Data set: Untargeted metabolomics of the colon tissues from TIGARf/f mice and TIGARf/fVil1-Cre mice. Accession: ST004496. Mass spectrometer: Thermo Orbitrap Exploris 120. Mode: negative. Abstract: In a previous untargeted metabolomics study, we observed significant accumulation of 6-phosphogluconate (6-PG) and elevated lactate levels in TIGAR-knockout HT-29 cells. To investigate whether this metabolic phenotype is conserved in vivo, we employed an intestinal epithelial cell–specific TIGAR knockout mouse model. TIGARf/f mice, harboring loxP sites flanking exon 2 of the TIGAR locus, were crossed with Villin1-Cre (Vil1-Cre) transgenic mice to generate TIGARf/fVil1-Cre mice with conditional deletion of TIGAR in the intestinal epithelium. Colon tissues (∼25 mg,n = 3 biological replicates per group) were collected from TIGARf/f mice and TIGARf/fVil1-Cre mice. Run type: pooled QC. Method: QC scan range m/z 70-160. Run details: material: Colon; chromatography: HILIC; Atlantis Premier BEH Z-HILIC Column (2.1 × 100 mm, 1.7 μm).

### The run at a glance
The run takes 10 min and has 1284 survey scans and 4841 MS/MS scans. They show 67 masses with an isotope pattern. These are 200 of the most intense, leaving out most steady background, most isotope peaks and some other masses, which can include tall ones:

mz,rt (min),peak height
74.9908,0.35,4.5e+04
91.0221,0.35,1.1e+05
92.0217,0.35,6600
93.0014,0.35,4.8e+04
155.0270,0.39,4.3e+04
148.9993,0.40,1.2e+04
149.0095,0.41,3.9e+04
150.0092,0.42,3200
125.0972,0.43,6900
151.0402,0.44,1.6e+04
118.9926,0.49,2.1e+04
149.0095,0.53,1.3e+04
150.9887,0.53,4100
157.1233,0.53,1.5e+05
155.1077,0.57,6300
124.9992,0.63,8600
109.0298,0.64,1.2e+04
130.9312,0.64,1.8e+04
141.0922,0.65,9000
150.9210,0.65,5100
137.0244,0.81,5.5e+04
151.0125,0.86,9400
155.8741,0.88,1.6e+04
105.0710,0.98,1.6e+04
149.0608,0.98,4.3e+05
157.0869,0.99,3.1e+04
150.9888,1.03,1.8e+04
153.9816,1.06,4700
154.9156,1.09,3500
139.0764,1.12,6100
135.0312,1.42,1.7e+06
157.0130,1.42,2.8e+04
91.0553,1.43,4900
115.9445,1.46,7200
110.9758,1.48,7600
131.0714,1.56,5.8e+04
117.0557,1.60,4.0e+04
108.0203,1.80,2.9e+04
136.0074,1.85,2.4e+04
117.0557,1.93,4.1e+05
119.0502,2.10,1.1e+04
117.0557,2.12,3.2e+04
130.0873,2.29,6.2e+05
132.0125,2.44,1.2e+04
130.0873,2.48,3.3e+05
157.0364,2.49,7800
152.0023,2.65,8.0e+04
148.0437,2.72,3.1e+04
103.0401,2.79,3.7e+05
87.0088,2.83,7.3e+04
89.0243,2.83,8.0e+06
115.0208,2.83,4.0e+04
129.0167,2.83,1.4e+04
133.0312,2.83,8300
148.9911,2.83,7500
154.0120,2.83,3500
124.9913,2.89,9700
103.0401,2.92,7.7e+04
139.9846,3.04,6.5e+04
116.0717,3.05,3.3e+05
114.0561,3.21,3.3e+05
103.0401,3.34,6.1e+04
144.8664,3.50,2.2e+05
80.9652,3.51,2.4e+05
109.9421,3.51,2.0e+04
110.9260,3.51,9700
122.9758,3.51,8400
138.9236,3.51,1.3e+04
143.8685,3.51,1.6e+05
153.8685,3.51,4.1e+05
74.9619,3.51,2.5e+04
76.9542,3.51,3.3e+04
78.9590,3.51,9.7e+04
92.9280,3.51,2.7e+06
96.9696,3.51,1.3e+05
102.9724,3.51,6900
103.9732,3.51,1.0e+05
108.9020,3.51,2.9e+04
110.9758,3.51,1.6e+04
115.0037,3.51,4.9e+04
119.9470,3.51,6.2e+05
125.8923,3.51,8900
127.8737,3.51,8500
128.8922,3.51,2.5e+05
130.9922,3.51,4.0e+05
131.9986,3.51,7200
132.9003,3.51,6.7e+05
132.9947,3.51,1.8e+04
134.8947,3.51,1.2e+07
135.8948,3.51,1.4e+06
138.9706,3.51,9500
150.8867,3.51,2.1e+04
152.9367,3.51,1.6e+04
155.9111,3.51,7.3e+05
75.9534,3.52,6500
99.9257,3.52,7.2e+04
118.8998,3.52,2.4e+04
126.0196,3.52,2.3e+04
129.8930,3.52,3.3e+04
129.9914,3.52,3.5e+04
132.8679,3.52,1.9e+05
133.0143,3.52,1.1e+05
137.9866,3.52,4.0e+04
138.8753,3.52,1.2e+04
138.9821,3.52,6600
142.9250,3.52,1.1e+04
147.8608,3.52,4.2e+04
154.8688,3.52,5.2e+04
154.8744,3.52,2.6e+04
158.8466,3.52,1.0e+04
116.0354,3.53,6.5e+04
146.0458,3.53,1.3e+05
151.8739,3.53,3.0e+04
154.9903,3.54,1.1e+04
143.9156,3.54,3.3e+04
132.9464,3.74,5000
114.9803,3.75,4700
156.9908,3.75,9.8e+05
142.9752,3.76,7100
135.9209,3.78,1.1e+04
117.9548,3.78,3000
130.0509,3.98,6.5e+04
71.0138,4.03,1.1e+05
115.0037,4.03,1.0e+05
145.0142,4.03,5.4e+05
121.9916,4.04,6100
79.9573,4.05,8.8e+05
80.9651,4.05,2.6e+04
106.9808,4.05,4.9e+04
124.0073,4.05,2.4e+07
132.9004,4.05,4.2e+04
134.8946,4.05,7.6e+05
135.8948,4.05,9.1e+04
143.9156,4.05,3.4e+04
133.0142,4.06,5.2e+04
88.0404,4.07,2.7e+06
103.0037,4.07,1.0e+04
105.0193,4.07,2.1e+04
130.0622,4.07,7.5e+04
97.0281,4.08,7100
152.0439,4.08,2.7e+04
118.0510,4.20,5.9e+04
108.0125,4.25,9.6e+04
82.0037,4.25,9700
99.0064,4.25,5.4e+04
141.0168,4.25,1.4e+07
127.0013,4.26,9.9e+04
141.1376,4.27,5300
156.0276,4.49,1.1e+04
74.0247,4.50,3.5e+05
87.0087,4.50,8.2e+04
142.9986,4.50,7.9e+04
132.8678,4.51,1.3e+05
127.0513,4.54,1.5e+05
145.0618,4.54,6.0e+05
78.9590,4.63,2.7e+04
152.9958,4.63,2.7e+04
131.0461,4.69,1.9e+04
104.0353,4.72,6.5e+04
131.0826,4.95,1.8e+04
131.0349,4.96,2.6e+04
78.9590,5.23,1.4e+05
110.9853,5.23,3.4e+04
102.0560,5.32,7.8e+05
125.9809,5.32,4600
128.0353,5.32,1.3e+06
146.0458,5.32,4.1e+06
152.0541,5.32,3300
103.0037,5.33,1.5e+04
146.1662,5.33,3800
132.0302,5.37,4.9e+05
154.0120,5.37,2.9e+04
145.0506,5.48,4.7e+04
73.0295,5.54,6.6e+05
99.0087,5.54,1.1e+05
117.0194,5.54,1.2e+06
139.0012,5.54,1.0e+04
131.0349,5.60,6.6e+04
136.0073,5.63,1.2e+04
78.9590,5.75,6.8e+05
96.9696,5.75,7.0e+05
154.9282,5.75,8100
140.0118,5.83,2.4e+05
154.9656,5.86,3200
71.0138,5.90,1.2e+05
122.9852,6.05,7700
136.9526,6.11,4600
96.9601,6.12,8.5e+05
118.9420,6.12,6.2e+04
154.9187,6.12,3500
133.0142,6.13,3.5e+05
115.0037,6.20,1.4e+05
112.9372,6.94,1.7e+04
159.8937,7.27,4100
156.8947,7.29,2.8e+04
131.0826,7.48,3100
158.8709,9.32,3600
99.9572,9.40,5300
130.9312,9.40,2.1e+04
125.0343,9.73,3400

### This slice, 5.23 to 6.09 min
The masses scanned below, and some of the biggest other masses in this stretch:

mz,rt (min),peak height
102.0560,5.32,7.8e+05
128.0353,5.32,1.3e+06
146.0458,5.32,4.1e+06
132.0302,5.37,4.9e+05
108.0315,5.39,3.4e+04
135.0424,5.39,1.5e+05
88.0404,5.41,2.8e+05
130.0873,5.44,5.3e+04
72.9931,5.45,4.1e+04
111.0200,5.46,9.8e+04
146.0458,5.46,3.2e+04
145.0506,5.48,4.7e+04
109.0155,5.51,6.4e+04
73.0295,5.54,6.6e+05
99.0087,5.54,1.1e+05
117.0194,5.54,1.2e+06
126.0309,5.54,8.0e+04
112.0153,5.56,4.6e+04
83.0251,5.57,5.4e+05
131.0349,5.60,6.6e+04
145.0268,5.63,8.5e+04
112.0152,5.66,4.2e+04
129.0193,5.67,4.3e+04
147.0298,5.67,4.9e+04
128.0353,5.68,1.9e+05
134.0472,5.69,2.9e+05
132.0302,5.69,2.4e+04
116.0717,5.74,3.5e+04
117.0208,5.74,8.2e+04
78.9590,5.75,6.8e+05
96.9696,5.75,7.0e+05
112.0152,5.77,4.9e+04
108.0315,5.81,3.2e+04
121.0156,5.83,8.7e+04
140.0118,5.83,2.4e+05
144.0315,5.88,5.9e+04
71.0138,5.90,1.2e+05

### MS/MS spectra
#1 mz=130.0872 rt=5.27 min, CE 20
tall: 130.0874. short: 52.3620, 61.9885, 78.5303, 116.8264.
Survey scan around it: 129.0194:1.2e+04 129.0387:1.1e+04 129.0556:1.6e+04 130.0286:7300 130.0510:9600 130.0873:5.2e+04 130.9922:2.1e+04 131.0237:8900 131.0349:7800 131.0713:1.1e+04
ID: Ion formula probably C6H12NO2-. This scan alone may not settle the call.

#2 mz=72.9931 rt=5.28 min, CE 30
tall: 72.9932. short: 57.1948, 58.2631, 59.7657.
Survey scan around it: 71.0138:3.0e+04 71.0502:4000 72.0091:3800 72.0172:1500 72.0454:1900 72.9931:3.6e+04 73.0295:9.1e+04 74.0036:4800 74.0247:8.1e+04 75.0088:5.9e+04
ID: Composition C2HO3-; not identified further. Another ion of the same compound would help confirm this. The spectrum may be mixed.

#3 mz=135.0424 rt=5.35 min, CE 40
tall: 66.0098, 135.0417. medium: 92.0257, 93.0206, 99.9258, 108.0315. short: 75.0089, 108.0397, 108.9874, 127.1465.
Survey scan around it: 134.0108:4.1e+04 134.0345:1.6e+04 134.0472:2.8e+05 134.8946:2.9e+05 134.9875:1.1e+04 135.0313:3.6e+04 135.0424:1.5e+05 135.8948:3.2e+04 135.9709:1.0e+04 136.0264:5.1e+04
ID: Likely formula C4H4N6 ([M-H]-, ion C4H3N6-).

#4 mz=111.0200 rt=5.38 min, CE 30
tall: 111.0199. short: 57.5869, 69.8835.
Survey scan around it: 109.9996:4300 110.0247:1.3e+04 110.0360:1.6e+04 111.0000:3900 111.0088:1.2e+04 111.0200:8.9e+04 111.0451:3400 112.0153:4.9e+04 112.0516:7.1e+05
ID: Composition C4H3N2O2-; not identified further. This scan alone may not settle the call.

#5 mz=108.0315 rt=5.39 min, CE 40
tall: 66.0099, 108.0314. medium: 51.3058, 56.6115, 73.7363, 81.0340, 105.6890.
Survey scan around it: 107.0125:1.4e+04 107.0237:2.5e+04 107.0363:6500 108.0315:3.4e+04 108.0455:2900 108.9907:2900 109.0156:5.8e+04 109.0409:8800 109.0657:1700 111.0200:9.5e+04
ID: Composition C3H2N5-; not identified further. May be an in-source fragment.

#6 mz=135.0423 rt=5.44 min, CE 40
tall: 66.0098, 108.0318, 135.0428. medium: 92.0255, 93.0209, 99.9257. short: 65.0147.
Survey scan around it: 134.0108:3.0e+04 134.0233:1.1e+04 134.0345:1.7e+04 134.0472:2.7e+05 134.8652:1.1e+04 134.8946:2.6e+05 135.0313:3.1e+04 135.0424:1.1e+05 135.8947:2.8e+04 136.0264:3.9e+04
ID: Likely formula C4H4N6 ([M-H]-, ion C4H3N6-).

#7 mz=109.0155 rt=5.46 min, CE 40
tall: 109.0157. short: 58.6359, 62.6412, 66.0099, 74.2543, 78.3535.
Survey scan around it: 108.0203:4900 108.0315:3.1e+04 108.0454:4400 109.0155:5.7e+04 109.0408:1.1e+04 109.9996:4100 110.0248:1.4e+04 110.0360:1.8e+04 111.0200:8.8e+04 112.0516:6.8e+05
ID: Ion formula probably C3HN4O-. This scan alone may not settle the call.

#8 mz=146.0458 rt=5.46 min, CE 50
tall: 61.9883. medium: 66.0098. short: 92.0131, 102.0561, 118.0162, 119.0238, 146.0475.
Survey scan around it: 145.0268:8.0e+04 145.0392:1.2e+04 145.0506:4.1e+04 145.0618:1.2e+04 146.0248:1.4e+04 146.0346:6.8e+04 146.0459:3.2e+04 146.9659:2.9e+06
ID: Composition C5H8NO4-; not identified further. Class: Carboxylic acids and derivatives.
Peak formulas, by exact mass: 102.0561 = C4H8NO2- (CO2 lost) | 146.0475 = C5H8NO4- (precursor)

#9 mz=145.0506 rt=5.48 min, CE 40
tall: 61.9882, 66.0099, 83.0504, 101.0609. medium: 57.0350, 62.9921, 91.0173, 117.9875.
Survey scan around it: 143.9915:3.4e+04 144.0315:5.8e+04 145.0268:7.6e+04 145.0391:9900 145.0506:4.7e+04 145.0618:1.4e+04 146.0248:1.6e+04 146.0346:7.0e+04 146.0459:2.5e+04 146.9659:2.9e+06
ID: Composition C6H9O4-; not identified further. The spectrum may be mixed.

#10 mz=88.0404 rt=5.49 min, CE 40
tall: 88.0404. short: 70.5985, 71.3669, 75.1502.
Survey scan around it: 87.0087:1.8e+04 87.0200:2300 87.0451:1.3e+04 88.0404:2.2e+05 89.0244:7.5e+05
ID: Ion formula probably C3H6NO2-. May be an in-source fragment.

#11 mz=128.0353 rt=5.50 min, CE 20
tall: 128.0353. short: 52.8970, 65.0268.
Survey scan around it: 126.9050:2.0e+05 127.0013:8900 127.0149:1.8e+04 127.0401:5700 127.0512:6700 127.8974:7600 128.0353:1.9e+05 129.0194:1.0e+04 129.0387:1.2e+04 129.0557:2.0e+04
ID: Composition C5H6NO3-; not identified further. Another ion of the same compound would help confirm this.
Peak formulas, by exact mass: 65.0268 = C4H3N-• | 128.0353 = C5H6NO3- (precursor)

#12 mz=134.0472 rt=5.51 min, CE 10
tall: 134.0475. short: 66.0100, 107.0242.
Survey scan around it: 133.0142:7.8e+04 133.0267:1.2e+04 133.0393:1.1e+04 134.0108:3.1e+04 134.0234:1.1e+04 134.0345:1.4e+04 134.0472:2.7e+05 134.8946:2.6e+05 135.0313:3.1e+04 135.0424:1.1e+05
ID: Composition C5H4N5-; not identified further.

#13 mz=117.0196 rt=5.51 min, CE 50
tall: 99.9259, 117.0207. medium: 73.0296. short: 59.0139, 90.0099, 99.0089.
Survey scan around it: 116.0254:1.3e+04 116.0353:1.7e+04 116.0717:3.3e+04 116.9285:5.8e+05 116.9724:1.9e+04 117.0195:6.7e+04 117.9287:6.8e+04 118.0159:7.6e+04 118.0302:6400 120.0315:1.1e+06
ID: Composition C4H5O4-; not identified further. The spectrum may be mixed.

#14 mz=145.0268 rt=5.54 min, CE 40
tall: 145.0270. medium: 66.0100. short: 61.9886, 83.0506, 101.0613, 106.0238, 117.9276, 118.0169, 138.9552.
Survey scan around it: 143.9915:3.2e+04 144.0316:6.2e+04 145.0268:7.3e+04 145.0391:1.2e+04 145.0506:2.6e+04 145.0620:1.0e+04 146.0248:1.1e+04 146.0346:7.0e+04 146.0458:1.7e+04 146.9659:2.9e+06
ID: Ion formula probably C5HN6-. May be an in-source fragment. The spectrum may be mixed.

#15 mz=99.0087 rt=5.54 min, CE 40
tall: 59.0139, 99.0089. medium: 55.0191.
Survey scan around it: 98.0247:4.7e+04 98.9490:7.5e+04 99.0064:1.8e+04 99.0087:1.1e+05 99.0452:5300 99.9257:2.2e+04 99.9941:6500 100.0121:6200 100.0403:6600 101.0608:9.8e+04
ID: Elutes with scan 13, and together they fit one molecule, C4H6O4, as [M-H]- there and [M-H-H2O]- here. So this ion is probably C4H3O3-.
Peak formulas, by exact mass: 55.0191 = C3H3O- (CO2 lost) | 99.0089 = C4H3O3- (precursor)
Chance of each structure for C4H4O3 [M-H]-: Succinic anhydride, O=C1CCC(=O)O1 (0.15) | something else (0.85)

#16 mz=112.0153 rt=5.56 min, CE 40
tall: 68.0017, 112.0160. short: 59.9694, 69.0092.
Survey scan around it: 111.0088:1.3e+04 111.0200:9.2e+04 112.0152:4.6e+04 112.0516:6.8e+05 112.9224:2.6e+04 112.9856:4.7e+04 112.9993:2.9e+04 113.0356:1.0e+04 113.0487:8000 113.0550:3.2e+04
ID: Likely formula C3H3N3O2 ([M-H]-, ion C3H2N3O2-).
Peak formulas, by exact mass: 68.0017 = C2N2O-• | 69.0092 = C2HN2O- (HNCO lost) | 112.0160 = C3H2N3O2- (precursor)

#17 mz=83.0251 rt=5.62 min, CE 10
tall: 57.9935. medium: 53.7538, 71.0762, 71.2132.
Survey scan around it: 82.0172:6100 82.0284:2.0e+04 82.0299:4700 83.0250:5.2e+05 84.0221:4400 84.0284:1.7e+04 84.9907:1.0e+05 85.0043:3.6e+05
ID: Composition C3H3N2O-; not identified further. This scan alone may not settle the call. Much of the strong signal is not assigned to this ion.

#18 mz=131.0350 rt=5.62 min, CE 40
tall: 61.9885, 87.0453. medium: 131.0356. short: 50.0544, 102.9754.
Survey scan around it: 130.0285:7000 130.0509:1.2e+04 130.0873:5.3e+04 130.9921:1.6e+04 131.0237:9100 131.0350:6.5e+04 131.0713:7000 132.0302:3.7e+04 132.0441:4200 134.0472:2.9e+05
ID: Composition C5H7O4-; not identified further.

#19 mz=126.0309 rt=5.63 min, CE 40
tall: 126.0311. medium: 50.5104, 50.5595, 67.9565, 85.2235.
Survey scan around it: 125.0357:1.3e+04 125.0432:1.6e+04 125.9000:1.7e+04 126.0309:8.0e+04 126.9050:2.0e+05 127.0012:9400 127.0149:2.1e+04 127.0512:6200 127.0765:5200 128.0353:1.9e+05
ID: Ion formula probably C4H4N3O2-. This scan alone may not settle the call.

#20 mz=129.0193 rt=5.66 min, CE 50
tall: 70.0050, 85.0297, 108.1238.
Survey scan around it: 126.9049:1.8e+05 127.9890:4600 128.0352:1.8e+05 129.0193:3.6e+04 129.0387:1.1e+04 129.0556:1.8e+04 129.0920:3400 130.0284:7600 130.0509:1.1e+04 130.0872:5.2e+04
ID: Composition C5H5O4-; not identified further. The spectrum may be mixed.

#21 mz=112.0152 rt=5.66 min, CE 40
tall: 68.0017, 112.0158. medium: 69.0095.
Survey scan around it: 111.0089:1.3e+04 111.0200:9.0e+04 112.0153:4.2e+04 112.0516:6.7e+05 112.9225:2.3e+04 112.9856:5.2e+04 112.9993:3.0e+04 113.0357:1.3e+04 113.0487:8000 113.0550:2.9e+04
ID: Likely formula C3H3N3O2 ([M-H]-, ion C3H2N3O2-).
Peak formulas, by exact mass: 68.0017 = C2N2O-• | 69.0095 = C2HN2O- (HNCO lost) | 112.0158 = C3H2N3O2- (precursor)

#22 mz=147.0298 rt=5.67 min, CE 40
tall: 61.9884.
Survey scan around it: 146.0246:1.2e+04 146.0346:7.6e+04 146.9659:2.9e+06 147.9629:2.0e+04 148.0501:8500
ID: Composition C5H7O5-; not identified further. Another ion of the same compound would help confirm this. Much of the strong signal is not assigned to this ion. The spectrum may be mixed.

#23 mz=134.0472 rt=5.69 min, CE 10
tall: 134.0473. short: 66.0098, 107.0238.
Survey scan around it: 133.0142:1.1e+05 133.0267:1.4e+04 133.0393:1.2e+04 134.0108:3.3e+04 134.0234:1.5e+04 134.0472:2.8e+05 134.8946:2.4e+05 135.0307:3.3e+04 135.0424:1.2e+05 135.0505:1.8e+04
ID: Composition C5H4N5-; not identified further.

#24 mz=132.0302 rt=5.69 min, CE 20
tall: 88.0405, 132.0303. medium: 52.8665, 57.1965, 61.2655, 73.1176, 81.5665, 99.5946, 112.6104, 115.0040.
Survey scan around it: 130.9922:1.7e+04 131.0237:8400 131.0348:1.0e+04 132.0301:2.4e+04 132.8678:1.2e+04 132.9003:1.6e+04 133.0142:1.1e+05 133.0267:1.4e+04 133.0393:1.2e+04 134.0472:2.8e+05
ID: Composition C4H6NO4-; not identified further.

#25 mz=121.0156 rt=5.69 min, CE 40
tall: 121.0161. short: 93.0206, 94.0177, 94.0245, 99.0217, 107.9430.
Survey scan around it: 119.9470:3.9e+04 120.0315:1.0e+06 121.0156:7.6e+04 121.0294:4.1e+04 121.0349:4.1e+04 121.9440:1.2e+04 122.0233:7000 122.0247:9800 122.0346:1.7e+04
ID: Ion formula probably C4HN4O-. This scan alone may not settle the call. The spectrum may be mixed.

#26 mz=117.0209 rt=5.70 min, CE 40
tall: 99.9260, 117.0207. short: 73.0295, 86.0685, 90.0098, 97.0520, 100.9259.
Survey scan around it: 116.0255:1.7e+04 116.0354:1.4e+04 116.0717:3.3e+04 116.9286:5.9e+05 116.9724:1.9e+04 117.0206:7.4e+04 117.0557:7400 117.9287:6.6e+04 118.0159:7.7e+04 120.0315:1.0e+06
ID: Likely inorganic or metal-containing ion. This scan alone may not settle the call. The spectrum may be mixed.

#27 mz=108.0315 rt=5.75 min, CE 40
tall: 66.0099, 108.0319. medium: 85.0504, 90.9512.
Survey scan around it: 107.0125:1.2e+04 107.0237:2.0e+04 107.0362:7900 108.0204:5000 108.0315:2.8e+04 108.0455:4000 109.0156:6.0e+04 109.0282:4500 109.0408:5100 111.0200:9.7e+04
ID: Likely formula C3H3N5 ([M-H]-, ion C3H2N5-).

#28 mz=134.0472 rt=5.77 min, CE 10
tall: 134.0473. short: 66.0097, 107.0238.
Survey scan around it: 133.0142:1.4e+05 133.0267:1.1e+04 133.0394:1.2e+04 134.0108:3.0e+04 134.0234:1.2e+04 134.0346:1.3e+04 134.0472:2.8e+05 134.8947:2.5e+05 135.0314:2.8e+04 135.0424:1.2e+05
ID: Composition C5H4N5-; not identified further.

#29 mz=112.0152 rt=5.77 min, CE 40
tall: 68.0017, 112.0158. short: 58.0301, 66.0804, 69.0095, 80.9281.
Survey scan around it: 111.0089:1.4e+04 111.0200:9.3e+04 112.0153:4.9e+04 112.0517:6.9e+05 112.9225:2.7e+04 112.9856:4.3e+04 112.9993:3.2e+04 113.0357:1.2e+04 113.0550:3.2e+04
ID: Likely formula C3H3N3O2 ([M-H]-, ion C3H2N3O2-).
Peak formulas, by exact mass: 68.0017 = C2N2O-• | 69.0095 = C2HN2O- (HNCO lost) | 112.0158 = C3H2N3O2- (precursor)

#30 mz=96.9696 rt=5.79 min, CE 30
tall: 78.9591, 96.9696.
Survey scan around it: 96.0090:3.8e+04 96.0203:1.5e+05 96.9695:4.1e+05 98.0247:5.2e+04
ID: Composition H2O4P-; not identified further. May be an in-source fragment.
Peak formulas, by exact mass: 78.9591 = O3P- (H2O lost) | 96.9696 = H2O4P- (precursor)

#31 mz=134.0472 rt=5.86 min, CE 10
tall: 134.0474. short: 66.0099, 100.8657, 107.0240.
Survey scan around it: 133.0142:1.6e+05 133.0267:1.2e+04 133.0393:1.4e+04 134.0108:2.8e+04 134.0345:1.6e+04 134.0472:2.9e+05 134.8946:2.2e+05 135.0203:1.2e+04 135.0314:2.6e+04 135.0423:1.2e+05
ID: Composition C5H4N5-; not identified further.

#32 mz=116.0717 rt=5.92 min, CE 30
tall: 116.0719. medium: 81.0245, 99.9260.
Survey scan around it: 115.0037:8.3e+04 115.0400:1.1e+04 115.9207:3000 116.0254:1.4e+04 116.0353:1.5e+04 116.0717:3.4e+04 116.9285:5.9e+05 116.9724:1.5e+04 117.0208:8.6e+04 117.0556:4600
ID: Ion formula probably C5H10NO2-. This scan alone may not settle the call. The spectrum may be mixed.

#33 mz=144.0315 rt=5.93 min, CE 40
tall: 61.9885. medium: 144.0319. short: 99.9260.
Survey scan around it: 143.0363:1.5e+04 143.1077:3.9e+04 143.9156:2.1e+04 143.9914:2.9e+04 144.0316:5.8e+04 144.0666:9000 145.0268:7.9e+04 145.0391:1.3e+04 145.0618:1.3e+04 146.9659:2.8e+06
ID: Ion formula probably C6H2N5-. Much of the strong signal is not assigned to this ion. The spectrum may be mixed.

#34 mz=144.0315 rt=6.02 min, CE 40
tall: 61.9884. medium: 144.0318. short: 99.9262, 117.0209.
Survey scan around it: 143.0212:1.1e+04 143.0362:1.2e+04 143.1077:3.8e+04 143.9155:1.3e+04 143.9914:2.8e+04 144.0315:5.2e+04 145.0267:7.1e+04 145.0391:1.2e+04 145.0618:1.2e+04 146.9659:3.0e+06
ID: Ion formula probably C6H2N5-. Much of the strong signal is not assigned to this ion. The spectrum may be mixed.

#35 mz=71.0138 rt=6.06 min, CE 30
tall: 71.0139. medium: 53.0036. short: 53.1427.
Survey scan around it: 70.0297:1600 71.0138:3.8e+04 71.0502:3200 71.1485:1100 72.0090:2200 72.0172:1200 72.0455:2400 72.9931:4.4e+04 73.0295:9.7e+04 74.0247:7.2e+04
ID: Composition C3H3O2-; not identified further. May be an in-source fragment.
Peak formulas, by exact mass: 53.0036 = C3HO- (H2O lost) | 71.0139 = C3H3O2- (precursor)

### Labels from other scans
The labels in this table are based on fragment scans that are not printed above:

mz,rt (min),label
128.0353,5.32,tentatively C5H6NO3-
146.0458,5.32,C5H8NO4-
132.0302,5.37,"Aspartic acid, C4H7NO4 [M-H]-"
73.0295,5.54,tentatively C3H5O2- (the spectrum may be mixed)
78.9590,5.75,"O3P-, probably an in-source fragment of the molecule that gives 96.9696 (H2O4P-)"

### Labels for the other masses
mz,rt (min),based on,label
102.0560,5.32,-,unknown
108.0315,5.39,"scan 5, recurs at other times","probably C3H2N5- (perhaps background, or a peak's tail)"
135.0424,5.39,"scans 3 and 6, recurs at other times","probably C4H4N6 [M-H]- (perhaps background, or a peak's tail)"
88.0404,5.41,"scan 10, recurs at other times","tentatively C3H6NO2- (perhaps background, or a peak's tail)"
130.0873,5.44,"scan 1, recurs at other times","tentatively C6H12NO2- (perhaps background, or a peak's tail)"
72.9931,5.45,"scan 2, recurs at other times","probably C2HO3- (the spectrum may be mixed) (perhaps background, or a peak's tail)"
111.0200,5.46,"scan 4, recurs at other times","probably C4H3N2O2- (perhaps background, or a peak's tail)"
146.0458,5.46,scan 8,C5H8NO4-
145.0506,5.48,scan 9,probably C6H9O4- (the spectrum may be mixed)
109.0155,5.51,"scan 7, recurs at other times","tentatively C3HN4O- (perhaps background, or a peak's tail)"
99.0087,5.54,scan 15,probably C4H4O3 [M-H]-
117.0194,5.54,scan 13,probably C4H5O4- (the spectrum may be mixed)
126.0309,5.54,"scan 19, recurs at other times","tentatively C4H4N3O2- (perhaps background, or a peak's tail)"
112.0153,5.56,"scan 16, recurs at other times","probably C3H3N3O2 [M-H]- (perhaps background, or a peak's tail)"
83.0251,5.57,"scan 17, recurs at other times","probably C3H3N2O- (the spectrum may be mixed) (perhaps background, or a peak's tail)"
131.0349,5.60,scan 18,probably C5H7O4-
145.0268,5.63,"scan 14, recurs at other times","tentatively C5HN6- (the spectrum may be mixed) (perhaps background, or a peak's tail)"
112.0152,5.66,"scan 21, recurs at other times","probably C3H3N3O2 [M-H]- (perhaps background, or a peak's tail)"
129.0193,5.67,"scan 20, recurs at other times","probably C5H5O4- (the spectrum may be mixed) (perhaps background, or a peak's tail)"
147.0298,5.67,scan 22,probably C5H7O5- (the spectrum may be mixed)
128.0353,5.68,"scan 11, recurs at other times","probably C5H6NO3- (perhaps background, or a peak's tail)"
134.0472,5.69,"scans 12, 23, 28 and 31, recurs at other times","C5H4N5- (perhaps background, or a peak's tail)"
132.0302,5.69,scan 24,probably C4H6NO4-
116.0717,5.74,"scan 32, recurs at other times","tentatively C5H10NO2- (the spectrum may be mixed) (perhaps background, or a peak's tail)"
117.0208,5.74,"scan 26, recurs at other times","probably an inorganic or metal-containing ion (perhaps background, or a peak's tail)"
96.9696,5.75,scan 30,probably H2O4P-
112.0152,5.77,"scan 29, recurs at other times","probably C3H3N3O2 [M-H]- (perhaps background, or a peak's tail)"
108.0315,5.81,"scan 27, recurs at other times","probably C3H3N5 [M-H]- (perhaps background, or a peak's tail)"
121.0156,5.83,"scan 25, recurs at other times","tentatively C4HN4O- (the spectrum may be mixed) (perhaps background, or a peak's tail)"
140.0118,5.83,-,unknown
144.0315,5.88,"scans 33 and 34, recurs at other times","tentatively C6H2N5- (the spectrum may be mixed) (perhaps background, or a peak's tail)"
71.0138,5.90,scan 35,probably C3H3O2-